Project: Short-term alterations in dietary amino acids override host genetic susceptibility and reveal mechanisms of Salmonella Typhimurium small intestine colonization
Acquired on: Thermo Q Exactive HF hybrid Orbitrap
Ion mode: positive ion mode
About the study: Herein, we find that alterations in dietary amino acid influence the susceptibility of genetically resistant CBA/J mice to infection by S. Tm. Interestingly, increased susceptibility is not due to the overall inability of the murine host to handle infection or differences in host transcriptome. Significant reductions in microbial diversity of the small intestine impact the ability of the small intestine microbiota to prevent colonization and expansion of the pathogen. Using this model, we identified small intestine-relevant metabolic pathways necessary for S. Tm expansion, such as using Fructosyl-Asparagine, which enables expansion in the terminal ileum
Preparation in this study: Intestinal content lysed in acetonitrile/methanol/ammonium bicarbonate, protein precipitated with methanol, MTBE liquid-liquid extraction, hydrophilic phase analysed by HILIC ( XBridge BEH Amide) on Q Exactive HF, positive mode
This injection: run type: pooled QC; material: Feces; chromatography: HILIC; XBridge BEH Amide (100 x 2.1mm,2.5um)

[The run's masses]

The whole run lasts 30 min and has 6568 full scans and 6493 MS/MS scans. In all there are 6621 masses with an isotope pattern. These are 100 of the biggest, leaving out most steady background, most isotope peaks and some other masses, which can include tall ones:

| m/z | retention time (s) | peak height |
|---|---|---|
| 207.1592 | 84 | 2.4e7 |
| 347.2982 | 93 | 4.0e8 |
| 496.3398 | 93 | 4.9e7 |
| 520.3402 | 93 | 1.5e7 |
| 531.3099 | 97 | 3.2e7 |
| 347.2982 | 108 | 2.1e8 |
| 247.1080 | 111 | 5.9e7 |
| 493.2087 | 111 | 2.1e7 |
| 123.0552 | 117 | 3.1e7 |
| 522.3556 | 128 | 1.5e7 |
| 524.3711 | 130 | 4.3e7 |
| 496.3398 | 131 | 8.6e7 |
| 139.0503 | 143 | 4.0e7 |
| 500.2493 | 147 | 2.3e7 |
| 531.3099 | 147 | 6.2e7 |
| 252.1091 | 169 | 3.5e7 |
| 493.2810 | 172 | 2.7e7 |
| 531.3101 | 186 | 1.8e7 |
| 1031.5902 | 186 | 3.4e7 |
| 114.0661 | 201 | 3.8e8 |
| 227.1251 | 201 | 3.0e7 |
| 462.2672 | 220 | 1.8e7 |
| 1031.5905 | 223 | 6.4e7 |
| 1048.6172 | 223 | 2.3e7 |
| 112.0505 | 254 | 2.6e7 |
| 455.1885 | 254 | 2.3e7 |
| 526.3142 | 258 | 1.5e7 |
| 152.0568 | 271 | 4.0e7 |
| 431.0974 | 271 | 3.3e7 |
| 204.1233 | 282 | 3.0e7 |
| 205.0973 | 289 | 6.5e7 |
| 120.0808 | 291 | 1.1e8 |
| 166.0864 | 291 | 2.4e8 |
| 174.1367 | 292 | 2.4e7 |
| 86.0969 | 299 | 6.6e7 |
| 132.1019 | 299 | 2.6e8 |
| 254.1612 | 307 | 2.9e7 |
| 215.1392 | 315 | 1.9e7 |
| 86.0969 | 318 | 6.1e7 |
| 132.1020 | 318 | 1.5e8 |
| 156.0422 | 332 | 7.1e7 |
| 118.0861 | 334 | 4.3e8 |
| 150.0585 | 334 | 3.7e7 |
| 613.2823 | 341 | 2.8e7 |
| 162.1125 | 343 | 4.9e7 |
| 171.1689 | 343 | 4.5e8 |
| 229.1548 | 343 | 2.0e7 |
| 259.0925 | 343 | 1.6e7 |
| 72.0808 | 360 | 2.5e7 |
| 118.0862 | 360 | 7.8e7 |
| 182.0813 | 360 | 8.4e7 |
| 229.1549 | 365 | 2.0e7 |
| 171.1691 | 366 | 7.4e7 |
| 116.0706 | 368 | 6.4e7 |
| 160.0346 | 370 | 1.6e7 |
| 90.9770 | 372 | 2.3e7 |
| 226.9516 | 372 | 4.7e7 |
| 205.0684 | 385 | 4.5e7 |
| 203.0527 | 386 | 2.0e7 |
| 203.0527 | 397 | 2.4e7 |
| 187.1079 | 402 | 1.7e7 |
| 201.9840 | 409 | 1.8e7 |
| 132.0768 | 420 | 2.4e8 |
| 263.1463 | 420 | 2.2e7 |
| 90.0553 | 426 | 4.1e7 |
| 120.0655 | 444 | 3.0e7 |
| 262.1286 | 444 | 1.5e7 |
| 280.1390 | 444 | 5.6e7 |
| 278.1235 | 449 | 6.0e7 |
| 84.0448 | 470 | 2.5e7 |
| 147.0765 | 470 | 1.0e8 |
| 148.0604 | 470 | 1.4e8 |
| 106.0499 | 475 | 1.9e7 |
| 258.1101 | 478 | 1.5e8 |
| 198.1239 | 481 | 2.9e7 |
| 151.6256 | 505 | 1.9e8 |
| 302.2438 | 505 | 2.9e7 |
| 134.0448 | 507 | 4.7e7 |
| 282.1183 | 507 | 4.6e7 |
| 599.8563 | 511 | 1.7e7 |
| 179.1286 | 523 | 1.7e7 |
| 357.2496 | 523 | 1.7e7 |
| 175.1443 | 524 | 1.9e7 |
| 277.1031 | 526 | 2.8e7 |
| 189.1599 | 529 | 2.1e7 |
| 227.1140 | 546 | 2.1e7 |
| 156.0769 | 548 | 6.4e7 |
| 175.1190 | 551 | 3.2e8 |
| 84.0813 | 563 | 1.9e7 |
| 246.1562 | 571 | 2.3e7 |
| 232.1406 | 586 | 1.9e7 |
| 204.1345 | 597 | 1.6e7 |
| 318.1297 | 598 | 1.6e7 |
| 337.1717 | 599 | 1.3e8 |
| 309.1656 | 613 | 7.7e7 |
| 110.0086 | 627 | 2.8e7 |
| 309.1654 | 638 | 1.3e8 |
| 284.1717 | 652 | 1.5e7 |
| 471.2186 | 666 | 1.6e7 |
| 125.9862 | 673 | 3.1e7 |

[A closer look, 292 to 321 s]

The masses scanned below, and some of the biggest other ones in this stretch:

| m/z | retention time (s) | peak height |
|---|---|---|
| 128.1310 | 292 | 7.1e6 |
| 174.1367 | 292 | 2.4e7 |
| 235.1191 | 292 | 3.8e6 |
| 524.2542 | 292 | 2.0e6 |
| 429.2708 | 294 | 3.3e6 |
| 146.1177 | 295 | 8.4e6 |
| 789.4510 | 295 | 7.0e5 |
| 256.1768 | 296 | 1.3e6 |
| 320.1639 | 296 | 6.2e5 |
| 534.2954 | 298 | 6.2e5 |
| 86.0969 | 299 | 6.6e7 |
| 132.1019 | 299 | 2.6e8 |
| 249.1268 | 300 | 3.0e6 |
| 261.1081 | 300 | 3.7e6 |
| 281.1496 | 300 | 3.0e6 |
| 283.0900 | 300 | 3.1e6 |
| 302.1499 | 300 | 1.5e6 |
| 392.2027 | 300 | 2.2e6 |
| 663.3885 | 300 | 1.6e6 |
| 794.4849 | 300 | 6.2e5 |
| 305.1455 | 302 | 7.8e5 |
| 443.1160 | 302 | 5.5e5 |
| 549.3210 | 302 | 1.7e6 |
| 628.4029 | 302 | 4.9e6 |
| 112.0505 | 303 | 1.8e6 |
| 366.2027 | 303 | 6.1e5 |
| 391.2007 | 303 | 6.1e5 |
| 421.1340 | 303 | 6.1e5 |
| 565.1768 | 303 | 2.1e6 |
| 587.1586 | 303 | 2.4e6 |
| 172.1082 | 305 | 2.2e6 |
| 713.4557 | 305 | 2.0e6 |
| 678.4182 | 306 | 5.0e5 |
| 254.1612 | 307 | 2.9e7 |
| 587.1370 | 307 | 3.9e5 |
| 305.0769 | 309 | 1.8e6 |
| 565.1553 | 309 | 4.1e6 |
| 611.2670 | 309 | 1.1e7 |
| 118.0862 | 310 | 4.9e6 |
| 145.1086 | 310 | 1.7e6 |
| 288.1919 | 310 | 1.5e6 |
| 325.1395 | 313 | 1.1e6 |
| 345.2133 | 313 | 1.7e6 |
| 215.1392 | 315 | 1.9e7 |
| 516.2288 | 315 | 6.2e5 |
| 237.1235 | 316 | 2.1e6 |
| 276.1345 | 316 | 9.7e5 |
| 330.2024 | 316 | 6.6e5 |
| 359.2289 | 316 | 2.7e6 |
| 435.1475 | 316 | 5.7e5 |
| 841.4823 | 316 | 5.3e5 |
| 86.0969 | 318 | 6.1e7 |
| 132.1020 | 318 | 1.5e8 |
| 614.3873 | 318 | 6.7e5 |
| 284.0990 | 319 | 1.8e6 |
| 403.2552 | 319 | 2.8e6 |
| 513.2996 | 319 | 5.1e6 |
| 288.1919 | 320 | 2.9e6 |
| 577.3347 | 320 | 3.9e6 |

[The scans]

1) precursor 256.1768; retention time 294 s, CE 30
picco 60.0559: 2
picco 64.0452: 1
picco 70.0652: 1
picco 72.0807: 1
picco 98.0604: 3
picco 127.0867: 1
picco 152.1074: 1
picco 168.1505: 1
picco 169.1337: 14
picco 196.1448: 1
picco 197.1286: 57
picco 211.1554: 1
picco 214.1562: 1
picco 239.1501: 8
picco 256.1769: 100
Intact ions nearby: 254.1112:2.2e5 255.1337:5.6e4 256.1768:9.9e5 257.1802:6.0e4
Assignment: C11H22N5O2+; most likely C11H21N5O2 as [M+H]+. No structure assigned. (p = 0.97).
Ranked candidates for C11H21N5O2 [M+H]+: CC(C)C1NC(=O)C(CCCNC(=N)N)NC1=O (in silico) (0.18); other (0.82)
Peak assignments: 98.0604 C5H8NO+; 169.1337 C9H17N2O+; 197.1286 C10H17N2O2+; 239.1501 C11H19N4O2+; 256.1769 precursor

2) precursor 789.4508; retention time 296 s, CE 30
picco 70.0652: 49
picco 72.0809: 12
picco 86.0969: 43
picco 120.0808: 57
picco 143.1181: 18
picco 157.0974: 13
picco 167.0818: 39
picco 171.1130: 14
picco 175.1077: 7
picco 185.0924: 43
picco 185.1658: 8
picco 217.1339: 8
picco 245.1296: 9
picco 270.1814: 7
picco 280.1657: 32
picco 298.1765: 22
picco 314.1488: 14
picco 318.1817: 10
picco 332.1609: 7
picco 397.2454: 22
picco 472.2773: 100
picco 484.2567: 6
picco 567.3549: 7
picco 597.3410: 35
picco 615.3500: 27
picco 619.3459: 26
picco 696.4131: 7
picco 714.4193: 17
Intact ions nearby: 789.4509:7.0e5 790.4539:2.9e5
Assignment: C38H61N8O10+; most likely C38H60N8O10 as [M+H]+. No structure assigned. (p = 0.93). Class: Polypeptides.
Peak assignments: 70.0652 C4H8N+; 72.0809 C4H10N+; 86.0969 C5H12N+; 120.0808 C8H10N+; 143.1181 C7H15N2O+; 157.0974 C7H13N2O2+; 167.0818 C8H11N2O2+; 171.1130 C8H15N2O2+; 175.1077 C7H15N2O3+; 185.0924 C8H13N2O3+; 185.1658 C10H21N2O+; 217.1339 C13H17N2O+; 245.1296 C14H17N2O2+; 270.1814 C13H24N3O3+; 280.1657 C14H22N3O3+; 298.1765 C14H24N3O4+; 314.1488 C15H18N6O2+•; 318.1817 C17H24N3O3+; 332.1609 C17H22N3O4+; 472.2773 C21H38N5O7+; 484.2567 C25H34N5O5+; 615.3500 C31H47N6O7+; 619.3459 C30H47N6O8+; 714.4193 C36H56N7O8+

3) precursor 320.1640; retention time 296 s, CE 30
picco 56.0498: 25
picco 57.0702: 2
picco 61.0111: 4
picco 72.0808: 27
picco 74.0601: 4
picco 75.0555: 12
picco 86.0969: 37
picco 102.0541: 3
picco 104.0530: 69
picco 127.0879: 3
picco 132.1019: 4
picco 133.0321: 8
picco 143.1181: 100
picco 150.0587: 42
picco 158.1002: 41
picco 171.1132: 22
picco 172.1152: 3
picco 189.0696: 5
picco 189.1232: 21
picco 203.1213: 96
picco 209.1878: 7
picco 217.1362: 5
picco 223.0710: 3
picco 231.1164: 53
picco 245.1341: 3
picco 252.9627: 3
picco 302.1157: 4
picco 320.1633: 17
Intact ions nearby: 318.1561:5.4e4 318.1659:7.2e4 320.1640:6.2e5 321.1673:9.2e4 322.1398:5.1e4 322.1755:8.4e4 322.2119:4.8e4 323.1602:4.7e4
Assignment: C13H26N3O4S+; most likely C13H25N3O4S as [M+H]+. No structure assigned. (p = 0.99).
Peak assignments: 56.0498 C3H6N+; 61.0111 C2H5S+; 72.0808 C4H10N+; 74.0601 C3H8NO+; 75.0555 C2H7N2O+; 86.0969 C5H12N+; 104.0530 C4H10NS+; 133.0321 C5H9O2S+; 143.1181 C7H15N2O+; 150.0587 C5H12NO2S+; 158.1002 C8H16NS+; 171.1132 C8H15N2O2+; 189.0696 C7H13N2O2S+; 189.1232 C8H17N2O3+; 203.1213 C9H19N2OS+; 217.1362 C10H21N2OS+; 231.1164 C10H19N2O2S+; 320.1633 precursor

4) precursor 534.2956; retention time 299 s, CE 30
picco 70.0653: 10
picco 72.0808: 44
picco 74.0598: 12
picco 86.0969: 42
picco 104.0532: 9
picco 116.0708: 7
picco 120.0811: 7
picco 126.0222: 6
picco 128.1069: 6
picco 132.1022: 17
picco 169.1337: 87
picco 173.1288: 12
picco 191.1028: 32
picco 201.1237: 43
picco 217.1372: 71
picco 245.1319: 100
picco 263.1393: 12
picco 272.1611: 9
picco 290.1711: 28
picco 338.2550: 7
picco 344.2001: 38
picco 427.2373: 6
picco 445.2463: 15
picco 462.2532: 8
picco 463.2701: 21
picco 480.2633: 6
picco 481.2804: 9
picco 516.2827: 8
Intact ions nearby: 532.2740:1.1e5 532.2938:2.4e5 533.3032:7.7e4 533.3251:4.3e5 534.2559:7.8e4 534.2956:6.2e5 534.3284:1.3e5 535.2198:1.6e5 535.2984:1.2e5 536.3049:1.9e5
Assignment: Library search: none. Tentative formulas, best first: C23H44N5O7S+, score 0.52. Top candidate: [M+H]+ of C23H43N5O7S. Assuming C23H44N5O7S+: fragments: 480.2633 C23H38N5O4S+, 427.2373 C20H35N4O4S+, 344.2001 C16H30N3O3S+, 290.1711 C12H24N3O5+, 272.1611 C12H22N3O4+, 263.1393 C14H19N2O3+, 217.1372 C10H21N2OS+, 201.1237 C9H17N2O3+, 191.1028 C7H15N2O4+, 173.1288 C8H17N2O2+, 169.1337 C9H17N2O+, 132.1022 C6H14NO2+, 128.1069 C7H14NO+, 126.0222 C2H8NO3S+, 120.0811 C8H10N+, 116.0708 C5H10NO2+, 104.0532 C4H10NS+, 86.0969 C5H12N+, 74.0598 C3H8NO+, 72.0808 C4H10N+, 70.0653 C4H8N+.

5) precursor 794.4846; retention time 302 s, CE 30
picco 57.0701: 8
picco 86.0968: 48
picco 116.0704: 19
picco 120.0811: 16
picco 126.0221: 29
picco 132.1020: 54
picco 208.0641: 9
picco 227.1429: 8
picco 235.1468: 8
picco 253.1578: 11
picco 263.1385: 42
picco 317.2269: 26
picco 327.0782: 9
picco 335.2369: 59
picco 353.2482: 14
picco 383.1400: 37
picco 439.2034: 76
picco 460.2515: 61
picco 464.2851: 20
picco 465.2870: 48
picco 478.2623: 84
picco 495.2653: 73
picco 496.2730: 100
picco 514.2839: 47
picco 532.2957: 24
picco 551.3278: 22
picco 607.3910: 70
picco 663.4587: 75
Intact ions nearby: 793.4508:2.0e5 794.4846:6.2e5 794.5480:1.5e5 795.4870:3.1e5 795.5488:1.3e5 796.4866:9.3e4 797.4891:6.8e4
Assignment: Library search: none. Formula: undetermined. By mass alone: 132.1020 C6H14NO2+, 120.0811 C8H10N+, 116.0704 C5H10NO2+, 86.0968 C5H12N+, 57.0701 C4H9+. Often a marker: 120.0811 (phenylalanine immonium), 86.0968 (leucine or isoleucine immonium); isomers are possible.

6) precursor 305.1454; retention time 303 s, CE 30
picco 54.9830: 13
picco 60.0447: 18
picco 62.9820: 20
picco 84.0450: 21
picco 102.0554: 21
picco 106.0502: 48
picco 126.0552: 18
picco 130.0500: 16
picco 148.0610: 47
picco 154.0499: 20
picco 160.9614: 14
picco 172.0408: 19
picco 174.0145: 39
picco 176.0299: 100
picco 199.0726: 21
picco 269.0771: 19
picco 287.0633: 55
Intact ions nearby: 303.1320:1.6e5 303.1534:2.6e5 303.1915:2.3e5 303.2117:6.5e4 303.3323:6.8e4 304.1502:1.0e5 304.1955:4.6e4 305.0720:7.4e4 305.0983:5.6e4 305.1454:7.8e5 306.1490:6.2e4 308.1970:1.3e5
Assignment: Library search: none. Formula: undetermined. By mass alone: 154.0499 C7H8NO3+, 148.0610 C5H10NO4+, 130.0500 C5H8NO3+, 126.0552 C6H8NO2+, 106.0502 C3H8NO3+, 102.0554 C4H8NO2+, 60.0447 C2H6NO+.

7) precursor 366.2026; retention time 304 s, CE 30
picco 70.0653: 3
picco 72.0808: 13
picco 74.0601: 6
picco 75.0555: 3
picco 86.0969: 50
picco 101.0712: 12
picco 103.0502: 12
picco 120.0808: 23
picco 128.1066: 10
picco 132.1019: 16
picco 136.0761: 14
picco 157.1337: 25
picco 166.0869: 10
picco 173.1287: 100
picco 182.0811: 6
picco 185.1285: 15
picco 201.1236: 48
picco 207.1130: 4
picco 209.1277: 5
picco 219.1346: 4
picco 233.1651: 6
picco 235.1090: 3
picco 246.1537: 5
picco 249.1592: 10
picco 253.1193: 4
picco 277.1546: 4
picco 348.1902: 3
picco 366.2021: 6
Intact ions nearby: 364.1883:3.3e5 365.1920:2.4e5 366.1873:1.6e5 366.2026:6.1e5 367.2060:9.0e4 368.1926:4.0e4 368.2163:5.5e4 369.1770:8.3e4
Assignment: Tentatively Leu-Ser-Phe, CC(C)CC(N)C(=O)NC(CO)C(=O)NC(Cc1ccccc1)C(=O)O or a related isomer (C18H27N3O5, [M+H]+). (p = 0.51).
Peak assignments: 72.0808 C4H10N+; 74.0601 C3H8NO+; 86.0969 C5H12N+; 101.0712 C4H9N2O+; 103.0502 C3H7N2O2+; 120.0808 C8H10N+; 128.1066 C7H14NO+; 132.1019 C6H14NO2+; 136.0761 C8H10NO+; 157.1337 C8H17N2O+; 166.0869 C9H12NO2+; 173.1287 C8H17N2O2+; 182.0811 C9H12NO3+; 185.1285 C9H17N2O2+; 201.1236 C9H17N2O3+; 209.1277 C11H17N2O2+; 219.1346 C9H19N2O4+; 233.1651 C14H21N2O+; 249.1592 C14H21N2O2+; 253.1193 C12H17N2O4+; 366.2021 precursor

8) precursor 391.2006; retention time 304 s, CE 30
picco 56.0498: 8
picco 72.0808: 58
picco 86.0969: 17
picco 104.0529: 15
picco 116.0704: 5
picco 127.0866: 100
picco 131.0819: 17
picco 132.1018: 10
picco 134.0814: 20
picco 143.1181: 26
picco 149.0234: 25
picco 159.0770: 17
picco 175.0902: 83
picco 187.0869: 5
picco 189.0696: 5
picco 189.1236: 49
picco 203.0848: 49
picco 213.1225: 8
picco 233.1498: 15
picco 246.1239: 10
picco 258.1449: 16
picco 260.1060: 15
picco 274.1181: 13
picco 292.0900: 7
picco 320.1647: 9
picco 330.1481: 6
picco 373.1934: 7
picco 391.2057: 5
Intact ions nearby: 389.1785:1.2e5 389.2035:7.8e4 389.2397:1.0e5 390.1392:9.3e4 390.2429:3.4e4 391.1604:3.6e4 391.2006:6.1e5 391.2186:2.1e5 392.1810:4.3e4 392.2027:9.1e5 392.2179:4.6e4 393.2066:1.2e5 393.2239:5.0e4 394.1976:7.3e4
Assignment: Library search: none. Formula: undetermined. By mass alone: 159.0770 C6H11N2O3+, 143.1181 C7H15N2O+, 134.0814 C5H12NO3+, 132.1018 C6H14NO2+, 131.0819 C5H11N2O2+, 127.0866 C6H11N2O+, 86.0969 C5H12N+, 72.0808 C4H10N+, 56.0498 C3H6N+. Often a marker: 86.0969 (leucine or isoleucine immonium); isomers are possible.

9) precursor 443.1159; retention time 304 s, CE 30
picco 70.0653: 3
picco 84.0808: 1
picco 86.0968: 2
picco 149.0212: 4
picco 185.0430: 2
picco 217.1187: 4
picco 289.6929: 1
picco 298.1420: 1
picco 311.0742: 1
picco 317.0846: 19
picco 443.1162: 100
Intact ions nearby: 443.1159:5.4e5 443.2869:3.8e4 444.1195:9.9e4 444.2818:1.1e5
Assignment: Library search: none. Formula: undetermined. By mass alone: 86.0968 C5H12N+, 70.0653 C4H8N+. Often a marker: 70.0653 (proline immonium); isomers are possible.

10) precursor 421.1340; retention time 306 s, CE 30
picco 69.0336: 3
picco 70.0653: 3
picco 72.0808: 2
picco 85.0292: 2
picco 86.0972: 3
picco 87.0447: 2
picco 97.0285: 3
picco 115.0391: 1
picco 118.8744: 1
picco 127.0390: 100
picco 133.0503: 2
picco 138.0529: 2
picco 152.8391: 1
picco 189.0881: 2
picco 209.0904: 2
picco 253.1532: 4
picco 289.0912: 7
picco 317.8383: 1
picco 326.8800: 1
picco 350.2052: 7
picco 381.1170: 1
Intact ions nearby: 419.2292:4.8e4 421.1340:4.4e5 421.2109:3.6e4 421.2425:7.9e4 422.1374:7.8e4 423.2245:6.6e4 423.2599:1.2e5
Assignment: [M+H]+ of C17H24O12; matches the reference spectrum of Cc1occc(=O)c1OC1OC(COC2OCC(O)(CO)C2O)C(O)C(O)C1O. Regioisomers cannot be ruled out by MS2.
Peak assignments: 85.0292 C4H5O2+; 87.0447 C4H7O2+; 97.0285 C5H5O2+; 115.0391 C5H7O3+; 127.0390 C6H7O3+; 133.0503 C5H9O4+; 289.0912 C12H17O8+

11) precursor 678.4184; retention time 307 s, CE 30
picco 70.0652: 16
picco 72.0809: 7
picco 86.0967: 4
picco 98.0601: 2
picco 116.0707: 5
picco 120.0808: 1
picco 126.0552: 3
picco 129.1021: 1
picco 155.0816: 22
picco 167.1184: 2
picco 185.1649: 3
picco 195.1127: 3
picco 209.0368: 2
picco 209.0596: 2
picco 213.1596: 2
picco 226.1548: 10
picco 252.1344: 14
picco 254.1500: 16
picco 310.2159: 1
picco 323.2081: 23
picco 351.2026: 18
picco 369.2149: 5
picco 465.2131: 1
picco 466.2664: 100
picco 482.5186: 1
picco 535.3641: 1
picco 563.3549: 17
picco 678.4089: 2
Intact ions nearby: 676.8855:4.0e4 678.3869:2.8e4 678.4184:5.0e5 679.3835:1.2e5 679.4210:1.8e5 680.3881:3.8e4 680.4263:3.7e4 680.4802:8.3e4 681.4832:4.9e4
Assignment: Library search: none. Tentative formulas, best first: C33H56N7O8+, score 0.20. By mass alone: 155.0816 C7H11N2O2+, 116.0707 C5H10NO2+, 72.0809 C4H10N+, 70.0652 C4H8N+. Often a marker: 70.0652 (proline immonium); isomers are possible.

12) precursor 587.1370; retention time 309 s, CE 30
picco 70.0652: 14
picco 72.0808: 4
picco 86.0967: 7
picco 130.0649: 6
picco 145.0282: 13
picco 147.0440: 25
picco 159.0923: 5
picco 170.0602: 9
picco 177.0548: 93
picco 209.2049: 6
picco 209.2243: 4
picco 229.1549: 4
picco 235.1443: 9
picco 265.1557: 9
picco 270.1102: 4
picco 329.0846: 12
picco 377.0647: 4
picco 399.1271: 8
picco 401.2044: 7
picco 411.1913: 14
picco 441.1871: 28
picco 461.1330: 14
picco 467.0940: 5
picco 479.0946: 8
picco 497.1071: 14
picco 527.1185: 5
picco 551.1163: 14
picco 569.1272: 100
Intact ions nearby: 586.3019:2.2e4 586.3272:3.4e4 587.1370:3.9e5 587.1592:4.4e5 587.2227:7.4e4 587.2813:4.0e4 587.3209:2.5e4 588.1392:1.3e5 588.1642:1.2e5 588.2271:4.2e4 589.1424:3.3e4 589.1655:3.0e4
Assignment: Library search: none. Formula: undetermined. Losses from the precursor: H2O to 569.1272. By mass alone: 130.0649 C9H8N+, 86.0967 C5H12N+, 70.0652 C4H8N+. The spectrum may be mixed.

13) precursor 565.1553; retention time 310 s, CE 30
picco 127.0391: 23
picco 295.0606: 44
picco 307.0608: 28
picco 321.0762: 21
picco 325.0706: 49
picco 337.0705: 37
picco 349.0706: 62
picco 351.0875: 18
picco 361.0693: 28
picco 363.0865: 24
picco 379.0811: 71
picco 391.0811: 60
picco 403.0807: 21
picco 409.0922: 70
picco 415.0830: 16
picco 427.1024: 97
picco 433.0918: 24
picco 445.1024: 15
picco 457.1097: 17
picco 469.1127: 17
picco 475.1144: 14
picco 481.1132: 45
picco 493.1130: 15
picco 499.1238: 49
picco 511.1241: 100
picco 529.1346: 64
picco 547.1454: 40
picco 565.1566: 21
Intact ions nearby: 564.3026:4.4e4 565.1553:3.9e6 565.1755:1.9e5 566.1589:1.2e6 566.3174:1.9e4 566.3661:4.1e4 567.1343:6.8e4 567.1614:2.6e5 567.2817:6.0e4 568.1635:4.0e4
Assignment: C26H28O14, seen as [M+H]+. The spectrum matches Isoschaftoside, O=c1cc(-c2ccc(O)cc2)oc2c(C3OC(CO)C(O)C(O)C3O)c(O)c(C3OCC(O)C(O)C3O)c(O)c12 (MSI level 2).
Peak assignments: 295.0606 C17H11O5+; 307.0608 C18H11O5+; 321.0762 C19H13O5+; 325.0706 C18H13O6+; 337.0705 C19H13O6+; 351.0875 C20H15O6+; 403.0807 C23H15O7+; 427.1024 C22H19O9+; 433.0918 C24H17O8+; 469.1127 C24H21O10+; 481.1132 C25H21O10+; 493.1130 C26H21O10+; 499.1238 C25H23O11+; 511.1241 C26H23O11+; 529.1346 C26H25O12+; 547.1454 C26H27O13+; 565.1566 precursor

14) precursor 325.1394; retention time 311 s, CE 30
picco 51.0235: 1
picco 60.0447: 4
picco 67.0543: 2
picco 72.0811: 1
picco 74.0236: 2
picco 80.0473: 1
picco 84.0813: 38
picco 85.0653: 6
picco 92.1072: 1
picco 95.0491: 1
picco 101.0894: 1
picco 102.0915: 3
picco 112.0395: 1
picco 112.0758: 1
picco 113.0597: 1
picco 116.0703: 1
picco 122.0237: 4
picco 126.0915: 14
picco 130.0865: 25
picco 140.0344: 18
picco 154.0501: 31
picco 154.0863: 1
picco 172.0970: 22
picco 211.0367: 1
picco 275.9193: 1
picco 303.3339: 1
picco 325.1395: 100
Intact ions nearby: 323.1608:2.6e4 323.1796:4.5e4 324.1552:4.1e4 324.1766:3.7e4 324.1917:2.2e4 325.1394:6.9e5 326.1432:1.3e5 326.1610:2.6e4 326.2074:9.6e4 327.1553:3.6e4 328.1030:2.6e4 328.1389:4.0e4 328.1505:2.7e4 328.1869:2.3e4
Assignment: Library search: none. Tentative formulas, best first: C15H21N2O6+, score 0.76. Top candidate: [M+H]+ of C15H20N2O6. Assuming C15H21N2O6+: assigned product ions: 172.0970 C8H14NO3+, 154.0501 C7H8NO3+, 140.0344 C6H6NO3+, 130.0865 C6H12NO2+, 126.0915 C7H12NO+, 122.0237 C6H4NO2+, 102.0915 C5H12NO+, 85.0653 C5H9O+, 84.0813 C5H10N+, 74.0236 C2H4NO2+, 67.0543 C5H7+, 60.0447 C2H6NO+.

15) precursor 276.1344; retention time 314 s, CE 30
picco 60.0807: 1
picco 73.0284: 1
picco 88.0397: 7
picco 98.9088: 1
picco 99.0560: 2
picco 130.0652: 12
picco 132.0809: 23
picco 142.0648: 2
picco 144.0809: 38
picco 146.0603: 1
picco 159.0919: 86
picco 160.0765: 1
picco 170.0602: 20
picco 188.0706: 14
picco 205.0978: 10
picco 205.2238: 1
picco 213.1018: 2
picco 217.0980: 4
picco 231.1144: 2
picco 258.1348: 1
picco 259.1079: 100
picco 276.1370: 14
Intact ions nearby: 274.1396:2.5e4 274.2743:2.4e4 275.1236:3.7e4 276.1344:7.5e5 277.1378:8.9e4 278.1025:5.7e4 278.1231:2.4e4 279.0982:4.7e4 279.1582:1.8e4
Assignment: Tentatively tryptophylalanine, CC(NC(=O)C(N)Cc1c[nH]c2ccccc12)C(=O)O or a related isomer (C14H17N3O3, [M+H]+). (p = 0.61). Class: Carboxylic acids and derivatives.
Peak assignments: 88.0397 C3H6NO2+; 130.0652 C9H8N+; 132.0809 C9H10N+; 144.0809 C10H10N+; 159.0919 C10H11N2+; 170.0602 C11H8NO+; 188.0706 C11H10NO2+; 205.0978 C11H13N2O2+; 259.1079 C14H15N2O3+; 276.1370 precursor

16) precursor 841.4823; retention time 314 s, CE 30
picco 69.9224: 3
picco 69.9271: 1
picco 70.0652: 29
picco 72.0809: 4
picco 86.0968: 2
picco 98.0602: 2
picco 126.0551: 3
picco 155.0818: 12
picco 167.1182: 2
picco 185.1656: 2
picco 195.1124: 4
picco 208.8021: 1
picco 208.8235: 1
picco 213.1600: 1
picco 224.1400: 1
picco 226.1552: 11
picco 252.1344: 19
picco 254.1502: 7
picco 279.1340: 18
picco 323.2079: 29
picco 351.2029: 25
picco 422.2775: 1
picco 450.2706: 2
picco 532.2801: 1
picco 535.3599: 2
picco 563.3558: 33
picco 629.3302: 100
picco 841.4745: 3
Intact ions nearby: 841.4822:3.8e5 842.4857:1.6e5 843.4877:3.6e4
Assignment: C42H65N8O10+; most likely C42H64N8O10 as [M+H]+. No structure assigned. (p = 0.77).
Peak assignments: 70.0652 C4H8N+; 155.0818 C7H11N2O2+; 226.1552 C11H20N3O2+; 252.1344 C12H18N3O3+; 254.1502 C12H20N3O3+; 279.1340 C14H19N2O4+; 323.2079 C16H27N4O3+; 351.2029 C17H27N4O4+; 629.3302 C31H45N6O8+; 841.4745 precursor

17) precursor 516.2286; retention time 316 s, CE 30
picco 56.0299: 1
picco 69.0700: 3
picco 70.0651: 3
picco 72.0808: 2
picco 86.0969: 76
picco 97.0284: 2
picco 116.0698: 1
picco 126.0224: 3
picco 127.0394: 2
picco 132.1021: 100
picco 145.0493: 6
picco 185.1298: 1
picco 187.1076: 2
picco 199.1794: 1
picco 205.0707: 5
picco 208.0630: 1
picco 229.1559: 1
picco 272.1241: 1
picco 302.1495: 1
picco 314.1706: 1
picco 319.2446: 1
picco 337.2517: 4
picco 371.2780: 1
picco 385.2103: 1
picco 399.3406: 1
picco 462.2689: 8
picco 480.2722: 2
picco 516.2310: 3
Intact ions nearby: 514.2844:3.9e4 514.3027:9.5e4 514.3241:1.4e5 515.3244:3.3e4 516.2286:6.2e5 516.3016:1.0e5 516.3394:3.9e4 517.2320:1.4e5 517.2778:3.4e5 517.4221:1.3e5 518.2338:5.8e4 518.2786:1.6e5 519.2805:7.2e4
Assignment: Best ion formula, uncertain: C20H38NO14+. (p = 0.82).
Peak assignments: 86.0969 C5H12N+; 132.1021 C6H14NO2+; 145.0493 C6H9O4+; 205.0707 C8H13O6+; 516.2310 precursor

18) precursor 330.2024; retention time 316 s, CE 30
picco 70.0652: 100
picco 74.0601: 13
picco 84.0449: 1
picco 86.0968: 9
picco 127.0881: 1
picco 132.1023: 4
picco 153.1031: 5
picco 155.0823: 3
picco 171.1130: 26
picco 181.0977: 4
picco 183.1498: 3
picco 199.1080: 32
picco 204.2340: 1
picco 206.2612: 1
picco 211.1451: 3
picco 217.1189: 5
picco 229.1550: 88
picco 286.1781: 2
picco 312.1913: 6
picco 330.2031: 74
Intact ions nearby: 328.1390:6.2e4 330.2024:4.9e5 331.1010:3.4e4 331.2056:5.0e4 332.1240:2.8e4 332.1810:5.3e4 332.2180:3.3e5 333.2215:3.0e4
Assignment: C15H28N3O5+; most likely C15H27N3O5 as [M+H]+. No structure assigned. (p = 0.99). Class: Carboxylic acids and derivatives.
Ranked candidates for C15H27N3O5 [M+H]+: Thr-Pro-Ile, CCC(C)C(NC(=O)C1CCCN1C(=O)C(N)C(C)O)C(=O)O (0.27); Thr-Pro-Leu, CC(C)CC(NC(=O)C1CCCN1C(=O)C(N)C(C)O)C(=O)O (0.15); other (0.58)
Peak assignments: 70.0652 C4H8N+; 74.0601 C3H8NO+; 86.0968 C5H12N+; 153.1031 C8H13N2O+; 171.1130 C8H15N2O2+; 199.1080 C9H15N2O3+; 217.1189 C9H17N2O4+; 229.1550 C11H21N2O3+; 312.1913 C15H26N3O4+; 330.2031 precursor

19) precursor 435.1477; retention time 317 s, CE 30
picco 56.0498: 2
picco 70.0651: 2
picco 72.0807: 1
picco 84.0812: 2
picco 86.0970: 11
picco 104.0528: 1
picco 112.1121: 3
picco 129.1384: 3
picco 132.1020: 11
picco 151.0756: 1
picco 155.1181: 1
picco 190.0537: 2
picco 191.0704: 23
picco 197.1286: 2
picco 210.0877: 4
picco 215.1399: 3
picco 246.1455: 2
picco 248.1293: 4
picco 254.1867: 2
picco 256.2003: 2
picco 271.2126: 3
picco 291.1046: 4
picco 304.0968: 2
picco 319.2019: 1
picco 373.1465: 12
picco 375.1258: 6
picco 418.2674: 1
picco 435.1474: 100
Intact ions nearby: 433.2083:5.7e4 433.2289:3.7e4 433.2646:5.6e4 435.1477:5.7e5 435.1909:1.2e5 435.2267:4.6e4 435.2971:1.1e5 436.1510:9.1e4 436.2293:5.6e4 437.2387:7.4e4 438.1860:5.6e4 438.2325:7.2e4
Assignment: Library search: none. Formula: undetermined. Losses from the precursor: C2H4O2 to 375.1258. By mass alone: 155.1181 C8H15N2O+, 151.0756 C9H11O2+, 132.1020 C6H14NO2+, 129.1384 C7H17N2+, 112.1121 C7H14N+, 86.0970 C5H12N+, 84.0812 C5H10N+, 72.0807 C4H10N+, 70.0651 C4H8N+, 56.0498 C3H6N+. Often a marker: 86.0970 (leucine or isoleucine immonium); isomers are possible.

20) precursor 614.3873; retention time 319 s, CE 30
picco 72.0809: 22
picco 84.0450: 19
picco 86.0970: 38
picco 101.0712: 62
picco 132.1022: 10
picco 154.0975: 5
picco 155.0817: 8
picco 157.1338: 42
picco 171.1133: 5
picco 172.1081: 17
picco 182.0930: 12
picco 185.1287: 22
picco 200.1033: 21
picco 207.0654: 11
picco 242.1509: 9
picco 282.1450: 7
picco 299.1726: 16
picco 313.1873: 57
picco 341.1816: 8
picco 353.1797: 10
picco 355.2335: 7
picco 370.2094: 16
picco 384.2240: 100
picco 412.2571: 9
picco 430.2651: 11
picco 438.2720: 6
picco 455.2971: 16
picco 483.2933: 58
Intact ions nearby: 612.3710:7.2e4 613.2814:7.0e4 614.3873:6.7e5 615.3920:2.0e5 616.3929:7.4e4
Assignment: Tentatively CCC(C)C(NC(=O)C(NC(=O)C(C)NC(=O)C(C)N)C(C)C)C(=O)NC(CCC(N)=O)C(=O)NC(CC(C)C)C(=O)O or a related isomer (C28H51N7O8, [M+H]+). (p = 0.52). Class: Carboxylic acids and derivatives.
Peak assignments: 72.0809 C4H10N+; 84.0450 C4H6NO+; 86.0970 C5H12N+; 101.0712 C4H9N2O+; 132.1022 C6H14NO2+; 154.0975 C7H12N3O+; 155.0817 C7H11N2O2+; 157.1338 C8H17N2O+; 171.1133 C8H15N2O2+; 172.1081 C7H14N3O2+; 182.0930 C8H12N3O2+; 185.1287 C9H17N2O2+; 200.1033 C8H14N3O3+; 207.0654 C11H11O4+; 242.1509 C11H20N3O3+; 282.1450 C13H20N3O4+; 313.1873 C14H25N4O4+; 341.1816 C15H25N4O5+; 370.2094 C16H28N5O5+; 384.2240 C17H30N5O5+; 438.2720 C21H36N5O5+; 455.2971 C21H39N6O5+; 483.2933 C22H39N6O6+

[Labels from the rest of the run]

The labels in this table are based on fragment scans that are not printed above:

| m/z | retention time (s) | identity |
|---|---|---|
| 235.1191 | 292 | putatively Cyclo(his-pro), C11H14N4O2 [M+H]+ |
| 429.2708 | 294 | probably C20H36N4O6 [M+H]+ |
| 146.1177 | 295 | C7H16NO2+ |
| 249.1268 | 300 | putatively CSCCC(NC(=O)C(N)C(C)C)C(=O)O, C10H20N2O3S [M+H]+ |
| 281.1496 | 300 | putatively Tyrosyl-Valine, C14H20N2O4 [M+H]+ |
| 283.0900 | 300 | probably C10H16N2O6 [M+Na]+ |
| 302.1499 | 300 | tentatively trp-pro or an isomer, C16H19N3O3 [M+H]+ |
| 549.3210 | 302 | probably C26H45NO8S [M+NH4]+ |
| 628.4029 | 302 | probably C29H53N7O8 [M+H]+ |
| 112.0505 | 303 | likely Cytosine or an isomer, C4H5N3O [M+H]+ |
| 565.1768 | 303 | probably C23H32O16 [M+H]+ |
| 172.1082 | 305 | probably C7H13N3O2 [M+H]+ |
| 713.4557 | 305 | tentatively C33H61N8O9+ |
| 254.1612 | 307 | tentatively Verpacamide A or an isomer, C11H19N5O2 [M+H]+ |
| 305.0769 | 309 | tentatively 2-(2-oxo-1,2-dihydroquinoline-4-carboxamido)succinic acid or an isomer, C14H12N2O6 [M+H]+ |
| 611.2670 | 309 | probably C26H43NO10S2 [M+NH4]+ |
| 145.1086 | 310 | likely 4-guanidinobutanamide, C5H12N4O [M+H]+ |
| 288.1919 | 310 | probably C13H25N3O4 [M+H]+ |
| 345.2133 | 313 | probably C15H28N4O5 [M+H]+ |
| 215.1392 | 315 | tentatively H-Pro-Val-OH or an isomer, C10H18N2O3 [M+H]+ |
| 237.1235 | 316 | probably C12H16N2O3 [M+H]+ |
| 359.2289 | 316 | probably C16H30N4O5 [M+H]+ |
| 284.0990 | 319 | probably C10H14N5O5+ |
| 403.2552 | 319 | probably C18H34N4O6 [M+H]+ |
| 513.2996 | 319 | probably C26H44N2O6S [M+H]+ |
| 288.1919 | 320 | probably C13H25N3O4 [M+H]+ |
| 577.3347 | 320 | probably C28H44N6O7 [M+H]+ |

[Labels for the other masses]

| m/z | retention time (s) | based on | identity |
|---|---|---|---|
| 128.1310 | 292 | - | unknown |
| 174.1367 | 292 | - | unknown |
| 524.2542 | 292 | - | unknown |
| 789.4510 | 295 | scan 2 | probably C38H60N8O10 [M+H]+ |
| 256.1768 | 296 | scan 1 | probably C11H21N5O2 [M+H]+ |
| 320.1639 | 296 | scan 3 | probably C13H25N3O4S [M+H]+ |
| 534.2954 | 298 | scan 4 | unknown |
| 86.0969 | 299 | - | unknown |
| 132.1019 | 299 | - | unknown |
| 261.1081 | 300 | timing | probably [M+H]+ of the molecule that gives 283.0900 (C10H16N2O6) |
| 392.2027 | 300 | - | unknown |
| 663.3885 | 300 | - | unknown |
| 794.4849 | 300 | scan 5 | unknown |
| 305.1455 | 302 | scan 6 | unknown |
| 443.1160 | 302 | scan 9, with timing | probably [M+Na]+ of the molecule that gives 421.1340 (C17H24O12) |
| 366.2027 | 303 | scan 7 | tentatively Leu-Ser-Phe or an isomer, C18H27N3O5 [M+H]+ |
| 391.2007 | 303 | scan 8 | unknown |
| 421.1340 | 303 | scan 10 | putatively Cc1occc(=O)c1OC1OC(COC2OCC(O)(CO)C2O)C(O)C(O)C1O or an isomer, C17H24O12 [M+H]+ |
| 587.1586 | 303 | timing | probably [M+Na]+ of the molecule that gives 565.1768 (C23H32O16) |
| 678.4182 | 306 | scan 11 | unknown |
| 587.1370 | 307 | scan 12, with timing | probably [M+Na]+ of the molecule that gives 565.1553 (putatively Isoschaftoside) |
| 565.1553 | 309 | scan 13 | putatively Isoschaftoside, C26H28O14 [M+H]+ |
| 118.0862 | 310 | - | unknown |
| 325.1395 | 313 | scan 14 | unknown |
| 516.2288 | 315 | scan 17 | tentatively C20H38NO14+ |
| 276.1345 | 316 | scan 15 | tentatively tryptophylalanine or an isomer, C14H17N3O3 [M+H]+ |
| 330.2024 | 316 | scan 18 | probably C15H27N3O5 [M+H]+ |
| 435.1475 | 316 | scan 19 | unknown |
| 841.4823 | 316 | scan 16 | probably C42H64N8O10 [M+H]+ |
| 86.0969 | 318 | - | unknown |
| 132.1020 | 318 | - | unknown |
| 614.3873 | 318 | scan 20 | tentatively CCC(C)C(NC(=O)C(NC(=O)C(C)NC(=O)C(C)N)C(C)C)C(=O)NC(CCC(N)=O)C(=O)NC(CC(C)C)C(=O)O or an isomer, C28H51N7O8 [M+H]+ |

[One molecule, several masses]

- At 300 s, 2 masses probably come from one molecule, C10H16N2O6: 283.0900 [M+Na]+ and 261.1081 [M+H]+.
- At 303 s, 2 masses probably come from one molecule, putatively Cc1occc(=O)c1OC1OC(COC2OCC(O)(CO)C2O)C(O)C(O)C1O or an isomer (C17H24O12): 421.1340 [M+H]+ and 443.1160 [M+Na]+.
- At 303 s, 2 masses probably come from one molecule, C23H32O16: 565.1768 [M+H]+ and 587.1586 [M+Na]+.
- At 309 s, 2 masses probably come from one molecule, putatively Isoschaftoside (C26H28O14): 565.1553 [M+H]+ and 587.1370 [M+Na]+.